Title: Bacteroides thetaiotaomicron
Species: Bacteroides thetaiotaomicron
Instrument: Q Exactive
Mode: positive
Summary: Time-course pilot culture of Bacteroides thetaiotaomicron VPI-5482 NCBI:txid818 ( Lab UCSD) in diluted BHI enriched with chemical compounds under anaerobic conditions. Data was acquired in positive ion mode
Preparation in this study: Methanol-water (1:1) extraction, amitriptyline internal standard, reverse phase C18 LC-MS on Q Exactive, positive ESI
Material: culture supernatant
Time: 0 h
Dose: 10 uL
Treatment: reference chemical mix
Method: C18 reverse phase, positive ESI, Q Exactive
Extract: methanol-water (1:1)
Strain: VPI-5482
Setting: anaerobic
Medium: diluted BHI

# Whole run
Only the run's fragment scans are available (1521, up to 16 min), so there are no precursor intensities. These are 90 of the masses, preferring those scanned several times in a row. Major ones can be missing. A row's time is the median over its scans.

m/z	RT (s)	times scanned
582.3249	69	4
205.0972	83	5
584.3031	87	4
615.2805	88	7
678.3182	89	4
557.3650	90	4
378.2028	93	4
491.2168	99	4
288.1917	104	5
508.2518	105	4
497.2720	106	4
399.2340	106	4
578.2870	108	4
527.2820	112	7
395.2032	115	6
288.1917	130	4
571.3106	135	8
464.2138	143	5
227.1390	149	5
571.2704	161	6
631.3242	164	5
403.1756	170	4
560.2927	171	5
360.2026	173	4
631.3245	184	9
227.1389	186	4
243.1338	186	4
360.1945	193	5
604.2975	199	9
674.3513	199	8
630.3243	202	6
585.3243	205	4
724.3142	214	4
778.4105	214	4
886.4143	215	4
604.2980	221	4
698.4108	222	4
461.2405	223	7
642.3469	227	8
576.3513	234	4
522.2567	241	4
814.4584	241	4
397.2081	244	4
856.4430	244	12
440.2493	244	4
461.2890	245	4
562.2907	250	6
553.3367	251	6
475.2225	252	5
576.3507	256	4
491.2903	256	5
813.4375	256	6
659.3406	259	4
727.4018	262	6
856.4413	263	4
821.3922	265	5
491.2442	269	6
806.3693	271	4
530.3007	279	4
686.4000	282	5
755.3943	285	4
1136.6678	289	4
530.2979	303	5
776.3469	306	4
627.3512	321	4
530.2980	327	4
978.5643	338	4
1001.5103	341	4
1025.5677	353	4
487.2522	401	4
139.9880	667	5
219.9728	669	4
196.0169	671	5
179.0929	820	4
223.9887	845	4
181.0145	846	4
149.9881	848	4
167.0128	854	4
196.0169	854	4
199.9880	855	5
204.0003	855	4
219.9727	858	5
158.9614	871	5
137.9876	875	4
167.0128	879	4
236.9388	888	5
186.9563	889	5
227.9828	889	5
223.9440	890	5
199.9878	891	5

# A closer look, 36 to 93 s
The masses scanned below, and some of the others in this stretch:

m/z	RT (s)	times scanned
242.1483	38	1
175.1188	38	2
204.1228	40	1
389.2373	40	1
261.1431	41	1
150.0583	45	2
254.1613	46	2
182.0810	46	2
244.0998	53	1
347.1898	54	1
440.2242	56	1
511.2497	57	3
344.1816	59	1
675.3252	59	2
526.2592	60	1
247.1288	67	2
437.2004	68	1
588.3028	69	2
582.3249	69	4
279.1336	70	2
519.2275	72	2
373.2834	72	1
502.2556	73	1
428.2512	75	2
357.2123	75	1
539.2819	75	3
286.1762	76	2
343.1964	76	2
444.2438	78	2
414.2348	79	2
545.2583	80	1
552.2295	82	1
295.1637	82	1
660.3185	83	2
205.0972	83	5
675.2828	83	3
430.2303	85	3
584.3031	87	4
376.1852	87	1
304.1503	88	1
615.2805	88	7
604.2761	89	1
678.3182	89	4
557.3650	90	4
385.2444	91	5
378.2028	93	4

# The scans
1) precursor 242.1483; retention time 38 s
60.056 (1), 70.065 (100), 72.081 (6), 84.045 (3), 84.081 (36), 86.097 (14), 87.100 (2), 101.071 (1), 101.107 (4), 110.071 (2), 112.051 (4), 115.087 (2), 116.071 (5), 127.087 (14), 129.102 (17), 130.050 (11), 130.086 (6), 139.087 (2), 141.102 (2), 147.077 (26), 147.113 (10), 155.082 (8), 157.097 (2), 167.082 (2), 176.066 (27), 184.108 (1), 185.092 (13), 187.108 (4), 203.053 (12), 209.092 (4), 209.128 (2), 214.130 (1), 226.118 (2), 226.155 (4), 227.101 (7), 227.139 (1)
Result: By mass alone: 155.082 C7H11N2O2+, 147.113 C6H15N2O2+, 147.077 C5H11N2O3+, 130.086 C6H12NO2+, 130.050 C5H8NO3+, 129.102 C6H13N2O+, 127.087 C6H11N2O+, 116.071 C5H10NO2+, 86.097 C5H12N+, 84.081 C5H10N+, 72.081 C4H10N+, 70.065 C4H8N+.

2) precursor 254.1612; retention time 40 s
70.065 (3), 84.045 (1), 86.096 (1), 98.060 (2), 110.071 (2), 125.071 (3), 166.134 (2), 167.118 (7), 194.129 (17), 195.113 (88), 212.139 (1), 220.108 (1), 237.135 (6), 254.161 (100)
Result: Tentatively Verpacamide A, NC(N)=NCCCC1NC(=O)C2CCCN2C1=O or a related isomer (C11H19N5O2, [M+H]+). Class: Carboxylic acids and derivatives.
Fragment ions: 167.118: C9H15N2O+ (loss of C2H5N3O); 194.129: C10H16N3O+ (loss of CH4N2O); 195.113: C10H15N2O2+ (loss of CH5N3); 237.135: C11H17N4O2+ (loss of NH3); 254.161: C11H20N5O2+ (precursor)

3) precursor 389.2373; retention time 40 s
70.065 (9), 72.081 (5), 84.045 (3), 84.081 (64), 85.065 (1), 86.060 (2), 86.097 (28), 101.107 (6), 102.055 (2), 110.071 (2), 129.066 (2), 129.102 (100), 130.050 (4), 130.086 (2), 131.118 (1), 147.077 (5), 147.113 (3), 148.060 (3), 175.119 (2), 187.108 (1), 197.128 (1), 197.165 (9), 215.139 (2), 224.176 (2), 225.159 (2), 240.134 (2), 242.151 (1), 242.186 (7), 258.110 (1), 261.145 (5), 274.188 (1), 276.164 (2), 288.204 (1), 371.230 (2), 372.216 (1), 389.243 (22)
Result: Tentatively glutamylleucyllysine, CC(C)CC(NC(=O)C(N)CCC(=O)O)C(=O)NC(CCCCN)C(=O)O or a related isomer (C17H32N4O6, [M+H]+). Class: Polypeptides.
Fragment ions: 70.065: C4H8N+; 72.081: C4H10N+; 84.081: C5H10N+; 86.097: C5H12N+; 101.107: C5H13N2+; 129.102: C6H13N2O+; 147.077: C5H11N2O3+; 197.165: C11H21N2O+; 242.186: C12H24N3O2+; 261.145: C11H21N2O5+; 389.243: C17H33N4O6+ (precursor)
Possible structures for C17H32N4O6 [M+H]+ (probability): 21% glutamylleucyllysine, CC(C)CC(NC(=O)C(N)CCC(=O)O)C(=O)NC(CCCCN)C(=O)O; 9% leucylglutamyllysine, CC(C)CC(N)C(=O)NC(CCC(=O)O)C(=O)NC(CCCCN)C(=O)O; 6% glutamylisoleucyllysine, CCC(C)C(NC(=O)C(N)CCC(=O)O)C(=O)NC(CCCCN)C(=O)O; 4% IEK, CCC(C)C(N)C(=O)NC(CCC(=O)O)C(=O)NC(CCCCN)C(=O)O; 60% none of these

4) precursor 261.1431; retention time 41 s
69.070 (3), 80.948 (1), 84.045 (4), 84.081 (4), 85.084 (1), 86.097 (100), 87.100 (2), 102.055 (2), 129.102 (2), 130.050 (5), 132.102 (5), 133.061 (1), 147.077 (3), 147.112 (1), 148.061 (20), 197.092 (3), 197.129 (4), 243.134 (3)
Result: [M+H]+ of C11H20N2O5; probably Leu-Glu, CC(C)CC(N)C(=O)NC(CCC(=O)O)C(=O)O or a near isomer. Class: Carboxylic acids and derivatives.
Fragment ions: 84.045: C4H6NO+; 84.081: C5H10N+; 86.097: C5H12N+; 130.050: C5H8NO3+; 132.102: C6H14NO2+; 148.061: C5H10NO4+

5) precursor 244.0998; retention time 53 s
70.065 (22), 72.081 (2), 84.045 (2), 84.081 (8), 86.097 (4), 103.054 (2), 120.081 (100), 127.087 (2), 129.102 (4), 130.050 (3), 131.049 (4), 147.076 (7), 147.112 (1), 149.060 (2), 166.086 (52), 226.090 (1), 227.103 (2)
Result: Candidate ion formulas, none certain: C11H18NO3S+, score 0.85. The first would be C11H17NO3S as [M+H]+. Under C11H18NO3S+: fragment formulas: 166.086 C9H12NO2+, 120.081 C8H10N+, 86.097 C5H12N+, 84.081 C5H10N+, 70.065 C4H8N+.

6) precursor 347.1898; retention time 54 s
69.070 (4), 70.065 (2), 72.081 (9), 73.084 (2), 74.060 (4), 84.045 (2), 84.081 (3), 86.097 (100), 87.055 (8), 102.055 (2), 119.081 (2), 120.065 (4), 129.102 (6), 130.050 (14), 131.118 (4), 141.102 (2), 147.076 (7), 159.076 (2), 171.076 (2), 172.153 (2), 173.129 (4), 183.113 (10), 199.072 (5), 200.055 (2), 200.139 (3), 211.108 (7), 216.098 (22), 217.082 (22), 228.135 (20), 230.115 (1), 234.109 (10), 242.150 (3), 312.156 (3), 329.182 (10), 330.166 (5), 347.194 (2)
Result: By mass alone: 147.076 C5H11N2O3+, 130.050 C5H8NO3+, 129.102 C6H13N2O+, 87.055 C3H7N2O+, 86.097 C5H12N+, 72.081 C4H10N+.

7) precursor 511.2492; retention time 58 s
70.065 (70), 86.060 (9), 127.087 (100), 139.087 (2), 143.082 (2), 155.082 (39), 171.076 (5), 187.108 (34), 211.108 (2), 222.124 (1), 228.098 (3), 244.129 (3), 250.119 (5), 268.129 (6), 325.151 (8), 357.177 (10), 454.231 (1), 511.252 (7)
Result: Tentatively CC(NC(=O)C1CCCN1C(=O)CNC(=O)C1CC(O)CN1C(=O)C1CCCN1C(=O)CN)C(=O)O or a related isomer (C22H34N6O8, [M+H]+). Class: Polypeptides.
Fragment ions: 70.065: C4H8N+; 86.060: C4H8NO+; 127.087: C6H11N2O+; 155.082: C7H11N2O2+; 171.076: C7H11N2O3+; 187.108: C8H15N2O3+; 250.119: C12H16N3O3+; 268.129: C12H18N3O4+; 325.151: C14H21N4O5+; 357.177: C15H25N4O6+; 511.252: C22H35N6O8+ (precursor)

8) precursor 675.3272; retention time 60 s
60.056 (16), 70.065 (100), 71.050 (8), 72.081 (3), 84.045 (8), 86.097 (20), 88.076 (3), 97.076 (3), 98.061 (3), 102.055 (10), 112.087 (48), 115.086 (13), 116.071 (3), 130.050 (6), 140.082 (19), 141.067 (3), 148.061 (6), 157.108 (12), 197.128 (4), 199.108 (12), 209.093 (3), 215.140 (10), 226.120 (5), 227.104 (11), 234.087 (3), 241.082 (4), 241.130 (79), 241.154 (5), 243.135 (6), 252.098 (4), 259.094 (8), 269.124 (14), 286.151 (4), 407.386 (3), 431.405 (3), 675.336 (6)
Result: Tentatively CC(C)CC(NC(=O)C(CCC(=O)O)NC(=O)C(N)CCCN=C(N)N)C(=O)NC(CCC(=O)O)C(=O)NC(CCC(=O)O)C(=O)O or a related isomer (C27H46N8O12, [M+H]+). Class: Polypeptides.
Fragment ions: 70.065: C4H8N+; 71.050: C4H7O+; 84.045: C4H6NO+; 86.097: C5H12N+; 102.055: C4H8NO2+; 112.087: C5H10N3+; 115.086: C5H11N2O+; 130.050: C5H8NO3+; 140.082: C6H10N3O+; 157.108: C6H13N4O+; 199.108: C9H15N2O3+; 215.140: C10H19N2O3+; 241.130: C10H17N4O3+; 259.094: C11H11N6O2+; 675.336: C27H47N8O12+ (precursor)

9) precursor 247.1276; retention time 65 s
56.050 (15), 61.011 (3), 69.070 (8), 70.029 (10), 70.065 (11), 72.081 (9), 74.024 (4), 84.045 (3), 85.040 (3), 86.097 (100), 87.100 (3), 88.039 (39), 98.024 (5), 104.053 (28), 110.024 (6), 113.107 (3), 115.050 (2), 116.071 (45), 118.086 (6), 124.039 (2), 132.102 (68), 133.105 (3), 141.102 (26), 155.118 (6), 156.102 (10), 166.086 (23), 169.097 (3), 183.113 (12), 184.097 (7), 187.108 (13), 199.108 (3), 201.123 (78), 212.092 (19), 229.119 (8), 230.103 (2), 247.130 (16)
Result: C10H19N2O5+; most likely C10H18N2O5 as [M+H]+. No structure assigned. Class: Carboxylic acids and derivatives.
Fragment ions: 56.050: C3H6N+; 69.070: C5H9+; 70.029: C3H4NO+; 70.065: C4H8N+; 72.081: C4H10N+; 74.024: C2H4NO2+; 86.097: C5H12N+; 88.039: C3H6NO2+; 98.024: C4H4NO2+; 110.024: C5H4NO2+; 116.071: C5H10NO2+; 118.086: C5H12NO2+; 132.102: C6H14NO2+; 141.102: C7H13N2O+; 155.118: C8H15N2O+ (loss of C2H4O4); 156.102: C8H14NO2+ (loss of C2H5NO3); 166.086: C9H12NO2+; 183.113: C9H15N2O2+ (loss of CH2O2 + H2O); 184.097: C9H14NO3+ (loss of CH5NO2); 187.108: C8H15N2O3+ (loss of C2H4O2); 201.123: C9H17N2O3+ (loss of CH2O2); 212.092: C10H14NO4+ (loss of H2O + NH3); 229.119: C10H17N2O4+ (loss of H2O); 247.130: C10H19N2O5+ (precursor)

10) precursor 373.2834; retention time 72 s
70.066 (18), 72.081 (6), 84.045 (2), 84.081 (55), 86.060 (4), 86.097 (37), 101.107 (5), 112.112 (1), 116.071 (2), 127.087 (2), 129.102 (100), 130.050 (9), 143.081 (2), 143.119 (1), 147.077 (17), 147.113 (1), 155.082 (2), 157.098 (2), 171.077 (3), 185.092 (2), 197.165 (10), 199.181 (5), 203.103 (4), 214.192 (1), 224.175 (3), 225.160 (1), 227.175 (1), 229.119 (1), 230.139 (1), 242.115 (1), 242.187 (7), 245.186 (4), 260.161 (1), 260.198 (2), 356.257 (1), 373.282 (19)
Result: Tentatively Lys-Ile-Leu, CCC(C)C(NC(=O)C(N)CCCCN)C(=O)NC(CC(C)C)C(=O)O or a related isomer (C18H36N4O4, [M+H]+). Class: Polypeptides.
Fragment ions: 70.066: C4H8N+; 72.081: C4H10N+; 84.081: C5H10N+; 86.060: C4H8NO+; 86.097: C5H12N+; 101.107: C5H13N2+; 129.102: C6H13N2O+; 130.050: C5H8NO3+; 147.077: C5H11N2O3+; 197.165: C11H21N2O+; 199.181: C11H23N2O+; 203.103: C8H15N2O4+; 242.187: C12H24N3O2+; 373.282: C18H37N4O4+ (precursor)

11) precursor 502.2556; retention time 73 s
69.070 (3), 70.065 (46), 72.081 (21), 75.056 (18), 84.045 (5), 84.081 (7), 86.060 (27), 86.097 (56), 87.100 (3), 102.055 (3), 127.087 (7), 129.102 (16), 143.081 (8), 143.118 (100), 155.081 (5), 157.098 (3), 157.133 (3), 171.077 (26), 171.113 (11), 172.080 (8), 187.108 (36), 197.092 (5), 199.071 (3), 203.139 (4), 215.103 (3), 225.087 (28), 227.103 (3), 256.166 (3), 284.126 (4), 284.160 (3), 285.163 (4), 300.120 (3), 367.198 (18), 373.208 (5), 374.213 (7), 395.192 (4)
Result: By mass alone: 171.113 C8H15N2O2+, 171.077 C7H11N2O3+, 143.118 C7H15N2O+, 143.081 C6H11N2O2+, 129.102 C6H13N2O+, 127.087 C6H11N2O+, 86.097 C5H12N+, 86.060 C4H8NO+, 84.081 C5H10N+, 84.045 C4H6NO+, 75.056 C2H7N2O+, 72.081 C4H10N+, 70.065 C4H8N+. Candidate ion formulas, none certain: C26H36N3O7+, score 0.34.

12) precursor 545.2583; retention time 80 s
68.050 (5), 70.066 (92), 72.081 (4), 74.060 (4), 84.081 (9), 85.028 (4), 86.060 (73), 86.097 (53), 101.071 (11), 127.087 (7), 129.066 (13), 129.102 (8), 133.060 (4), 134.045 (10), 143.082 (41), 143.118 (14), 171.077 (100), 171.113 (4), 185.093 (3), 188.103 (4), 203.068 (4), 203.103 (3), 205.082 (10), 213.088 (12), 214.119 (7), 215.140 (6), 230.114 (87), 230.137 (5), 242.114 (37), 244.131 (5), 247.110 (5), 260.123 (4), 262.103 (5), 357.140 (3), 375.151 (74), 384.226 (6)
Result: C22H37N6O10+; most likely C22H36N6O10 as [M+H]+. No structure assigned. Class: Carboxylic acids and derivatives. A better scan would help confirm this.
Fragment ions: 68.050: C4H6N+; 70.066: C4H8N+; 74.060: C3H8NO+; 84.081: C5H10N+; 86.060: C4H8NO+; 86.097: C5H12N+; 101.071: C4H9N2O+; 127.087: C6H11N2O+; 129.066: C5H9N2O2+; 129.102: C6H13N2O+; 133.060: C4H9N2O3+; 134.045: C4H8NO4+; 143.082: C6H11N2O2+; 143.118: C7H15N2O+; 171.077: C7H11N2O3+; 188.103: C7H14N3O3+; 205.082: C7H13N2O5+; 214.119: C9H16N3O3+; 215.140: C10H19N2O3+; 230.114: C9H16N3O4+; 242.114: C10H16N3O4+; 262.103: C9H16N3O6+; 375.151: C14H23N4O8+

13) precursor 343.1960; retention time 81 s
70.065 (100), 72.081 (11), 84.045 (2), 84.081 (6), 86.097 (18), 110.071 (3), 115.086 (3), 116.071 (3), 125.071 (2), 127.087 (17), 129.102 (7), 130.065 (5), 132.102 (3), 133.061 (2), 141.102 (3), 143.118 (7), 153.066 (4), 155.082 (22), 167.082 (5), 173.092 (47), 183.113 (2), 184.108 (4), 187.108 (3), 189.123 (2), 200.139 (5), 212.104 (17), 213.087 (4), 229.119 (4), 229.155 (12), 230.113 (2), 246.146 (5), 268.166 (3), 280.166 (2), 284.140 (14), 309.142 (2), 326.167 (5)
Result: Tentative composition C15H27N4O5+. May be an in-source fragment.
Fragment ions: 70.065: C4H8N+; 72.081: C4H10N+; 84.081: C5H10N+; 86.097: C5H12N+; 127.087: C6H11N2O+; 129.102: C6H13N2O+; 130.065: C9H8N+; 143.118: C7H15N2O+; 155.082: C7H11N2O2+; 167.082: C8H11N2O2+; 173.092: C7H13N2O3+; 200.139: C9H18N3O2+; 212.104: C11H16O4+•; 229.119: C10H17N2O4+; 229.155: C11H21N2O3+; 246.146: C10H20N3O4+ (loss of C5H7NO)

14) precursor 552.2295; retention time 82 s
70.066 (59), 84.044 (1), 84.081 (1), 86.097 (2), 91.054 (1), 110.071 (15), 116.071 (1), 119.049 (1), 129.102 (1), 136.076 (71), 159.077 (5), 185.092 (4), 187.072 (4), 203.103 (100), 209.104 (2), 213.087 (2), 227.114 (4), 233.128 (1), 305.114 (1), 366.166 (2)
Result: Tentatively CC(NC(=O)C(N)CC(=O)O)C(=O)NC(Cc1ccc(O)cc1)C(=O)N1CCCC1C(=O)NC(CO)C(=O)O or a related isomer (C24H33N5O10, [M+H]+). Class: Polypeptides.
Fragment ions: 70.066: C4H8N+; 110.071: C5H8N3+; 136.076: C8H10NO+; 159.077: C6H11N2O3+; 203.103: C8H15N2O4+; 227.114: C9H15N4O3+
Possible structures for C24H33N5O10 [M+H]+ (probability): 24% CC(NC(=O)C(N)CC(=O)O)C(=O)NC(Cc1ccc(O)cc1)C(=O)N1CCCC1C(=O)NC(CO)C(=O)O; 3% NCC(=O)NC(CCC(=O)O)C(=O)NC(Cc1ccc(O)cc1)C(=O)N1CCCC1C(=O)NC(CO)C(=O)O (in silico); 73% none of these

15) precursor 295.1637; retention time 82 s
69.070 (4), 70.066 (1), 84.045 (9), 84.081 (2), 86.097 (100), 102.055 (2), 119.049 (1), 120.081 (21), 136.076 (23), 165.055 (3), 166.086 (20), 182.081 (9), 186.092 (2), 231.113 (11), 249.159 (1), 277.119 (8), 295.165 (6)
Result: Tentatively H-Leu-Tyr-OH, CC(C)CC(N)C(=O)NC(Cc1ccc(O)cc1)C(=O)O or a related isomer (C15H22N2O4, [M+H]+). Class: Carboxylic acids and derivatives.
Fragment ions: 84.045: C4H6NO+; 86.097: C5H12N+; 120.081: C8H10N+; 136.076: C8H10NO+; 166.086: C9H12NO2+; 182.081: C9H12NO3+; 231.113: C13H15N2O2+; 295.165: C15H23N2O4+ (precursor)

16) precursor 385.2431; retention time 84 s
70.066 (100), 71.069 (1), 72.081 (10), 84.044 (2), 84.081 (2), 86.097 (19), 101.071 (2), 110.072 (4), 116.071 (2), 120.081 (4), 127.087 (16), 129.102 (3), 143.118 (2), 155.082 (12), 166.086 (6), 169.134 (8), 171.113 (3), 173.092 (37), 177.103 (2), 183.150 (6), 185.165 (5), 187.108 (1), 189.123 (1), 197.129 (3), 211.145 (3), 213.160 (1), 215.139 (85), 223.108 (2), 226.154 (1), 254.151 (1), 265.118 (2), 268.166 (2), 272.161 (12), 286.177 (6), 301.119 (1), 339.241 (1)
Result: C18H33N4O5+; most likely C18H32N4O5 as [M+H]+. No structure assigned.
Fragment ions: 70.066: C4H8N+; 72.081: C4H10N+; 86.097: C5H12N+; 110.072: C5H8N3+; 127.087: C6H11N2O+; 155.082: C7H11N2O2+; 166.086: C9H12NO2+; 169.134: C9H17N2O+; 173.092: C7H13N2O3+; 183.150: C10H19N2O+; 185.165: C10H21N2O+; 215.139: C10H19N2O3+; 272.161: C12H22N3O4+; 286.177: C13H24N3O4+ (loss of C5H9NO)

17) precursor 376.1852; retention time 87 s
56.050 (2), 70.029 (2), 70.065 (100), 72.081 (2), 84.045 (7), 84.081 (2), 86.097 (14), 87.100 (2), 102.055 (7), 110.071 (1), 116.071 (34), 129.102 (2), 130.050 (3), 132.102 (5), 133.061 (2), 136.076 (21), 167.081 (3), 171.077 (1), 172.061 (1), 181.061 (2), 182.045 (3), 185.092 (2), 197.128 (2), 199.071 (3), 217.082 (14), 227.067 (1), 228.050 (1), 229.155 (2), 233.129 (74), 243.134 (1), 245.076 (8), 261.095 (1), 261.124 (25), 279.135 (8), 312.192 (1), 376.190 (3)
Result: Tentatively Pro-Tyr-Pro, O=C(NC(Cc1ccc(O)cc1)C(=O)N1CCCC1C(=O)O)C1CCCN1 or a related isomer (C19H25N3O5, [M+H]+).
Fragment ions: 70.065: C4H8N+; 84.045: C4H6NO+; 86.097: C5H12N+; 102.055: C4H8NO2+; 116.071: C5H10NO2+; 132.102: C6H14NO2+; 136.076: C8H10NO+; 217.082: C8H13N2O5+; 233.129: C13H17N2O2+; 261.124: C14H17N2O3+; 279.135: C14H19N2O4+ (loss of C5H7NO); 376.190: C19H26N3O5+ (precursor)

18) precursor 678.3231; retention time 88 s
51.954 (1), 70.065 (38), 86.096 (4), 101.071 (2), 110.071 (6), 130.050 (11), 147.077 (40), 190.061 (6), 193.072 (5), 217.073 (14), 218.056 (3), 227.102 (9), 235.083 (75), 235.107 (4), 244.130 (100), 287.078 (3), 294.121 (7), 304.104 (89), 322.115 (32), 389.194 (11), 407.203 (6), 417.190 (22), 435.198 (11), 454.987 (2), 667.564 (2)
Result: Tentative composition C29H44N9O10+. Class: Polypeptides.
Fragment ions: 70.065: C4H8N+; 86.096: C5H12N+; 110.071: C5H8N3+; 130.050: C5H8NO3+; 147.077: C5H11N2O3+; 190.061: C9H8N3O2+; 193.072: C8H9N4O2+; 217.073: C10H9N4O2+; 227.102: C10H15N2O4+; 235.083: C10H11N4O3+

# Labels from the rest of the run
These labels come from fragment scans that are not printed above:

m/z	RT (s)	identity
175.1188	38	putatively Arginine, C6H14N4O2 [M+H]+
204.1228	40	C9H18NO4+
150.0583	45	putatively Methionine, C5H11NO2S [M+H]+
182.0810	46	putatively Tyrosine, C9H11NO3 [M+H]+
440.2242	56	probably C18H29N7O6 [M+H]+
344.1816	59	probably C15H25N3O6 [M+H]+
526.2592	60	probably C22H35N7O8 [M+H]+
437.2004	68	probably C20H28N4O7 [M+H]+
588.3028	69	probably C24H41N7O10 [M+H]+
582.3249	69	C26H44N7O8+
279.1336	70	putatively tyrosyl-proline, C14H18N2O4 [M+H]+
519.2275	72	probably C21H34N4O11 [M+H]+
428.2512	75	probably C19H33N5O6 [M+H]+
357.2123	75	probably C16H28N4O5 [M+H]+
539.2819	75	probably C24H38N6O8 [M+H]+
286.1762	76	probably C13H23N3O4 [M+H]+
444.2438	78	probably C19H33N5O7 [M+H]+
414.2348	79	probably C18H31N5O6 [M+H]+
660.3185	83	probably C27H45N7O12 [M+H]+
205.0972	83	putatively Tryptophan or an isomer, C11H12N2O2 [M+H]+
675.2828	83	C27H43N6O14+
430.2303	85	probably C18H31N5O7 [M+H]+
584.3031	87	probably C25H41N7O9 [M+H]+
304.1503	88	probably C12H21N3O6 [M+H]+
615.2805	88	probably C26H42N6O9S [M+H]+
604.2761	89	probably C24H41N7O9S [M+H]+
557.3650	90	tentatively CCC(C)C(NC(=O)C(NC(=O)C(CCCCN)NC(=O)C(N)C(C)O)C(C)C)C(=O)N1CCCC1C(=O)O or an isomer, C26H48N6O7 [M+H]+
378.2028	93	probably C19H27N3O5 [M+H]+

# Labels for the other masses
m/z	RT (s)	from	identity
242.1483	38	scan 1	no label
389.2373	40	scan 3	tentatively glutamylleucyllysine or an isomer, C17H32N4O6 [M+H]+
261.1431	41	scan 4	likely Leu-Glu or an isomer, C11H20N2O5 [M+H]+
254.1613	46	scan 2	tentatively Verpacamide A or an isomer, C11H19N5O2 [M+H]+
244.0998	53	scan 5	no label
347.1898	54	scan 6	no label
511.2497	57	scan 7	tentatively CC(NC(=O)C1CCCN1C(=O)CNC(=O)C1CC(O)CN1C(=O)C1CCCN1C(=O)CN)C(=O)O or an isomer, C22H34N6O8 [M+H]+
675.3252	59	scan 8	tentatively CC(C)CC(NC(=O)C(CCC(=O)O)NC(=O)C(N)CCCN=C(N)N)C(=O)NC(CCC(=O)O)C(=O)NC(CCC(=O)O)C(=O)O or an isomer, C27H46N8O12 [M+H]+
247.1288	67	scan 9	probably C10H18N2O5 [M+H]+
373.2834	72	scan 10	tentatively Lys-Ile-Leu or an isomer, C18H36N4O4 [M+H]+
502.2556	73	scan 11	no label
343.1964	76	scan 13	tentatively C15H27N4O5+
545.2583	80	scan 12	probably C22H36N6O10 [M+H]+
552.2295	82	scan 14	tentatively CC(NC(=O)C(N)CC(=O)O)C(=O)NC(Cc1ccc(O)cc1)C(=O)N1CCCC1C(=O)NC(CO)C(=O)O or an isomer, C24H33N5O10 [M+H]+
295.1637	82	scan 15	tentatively H-Leu-Tyr-OH or an isomer, C15H22N2O4 [M+H]+
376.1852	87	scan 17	tentatively Pro-Tyr-Pro or an isomer, C19H25N3O5 [M+H]+
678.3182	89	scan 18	tentatively C29H44N9O10+
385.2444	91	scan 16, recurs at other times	probably C18H32N4O5 [M+H]+ (perhaps background, or a peak's tail)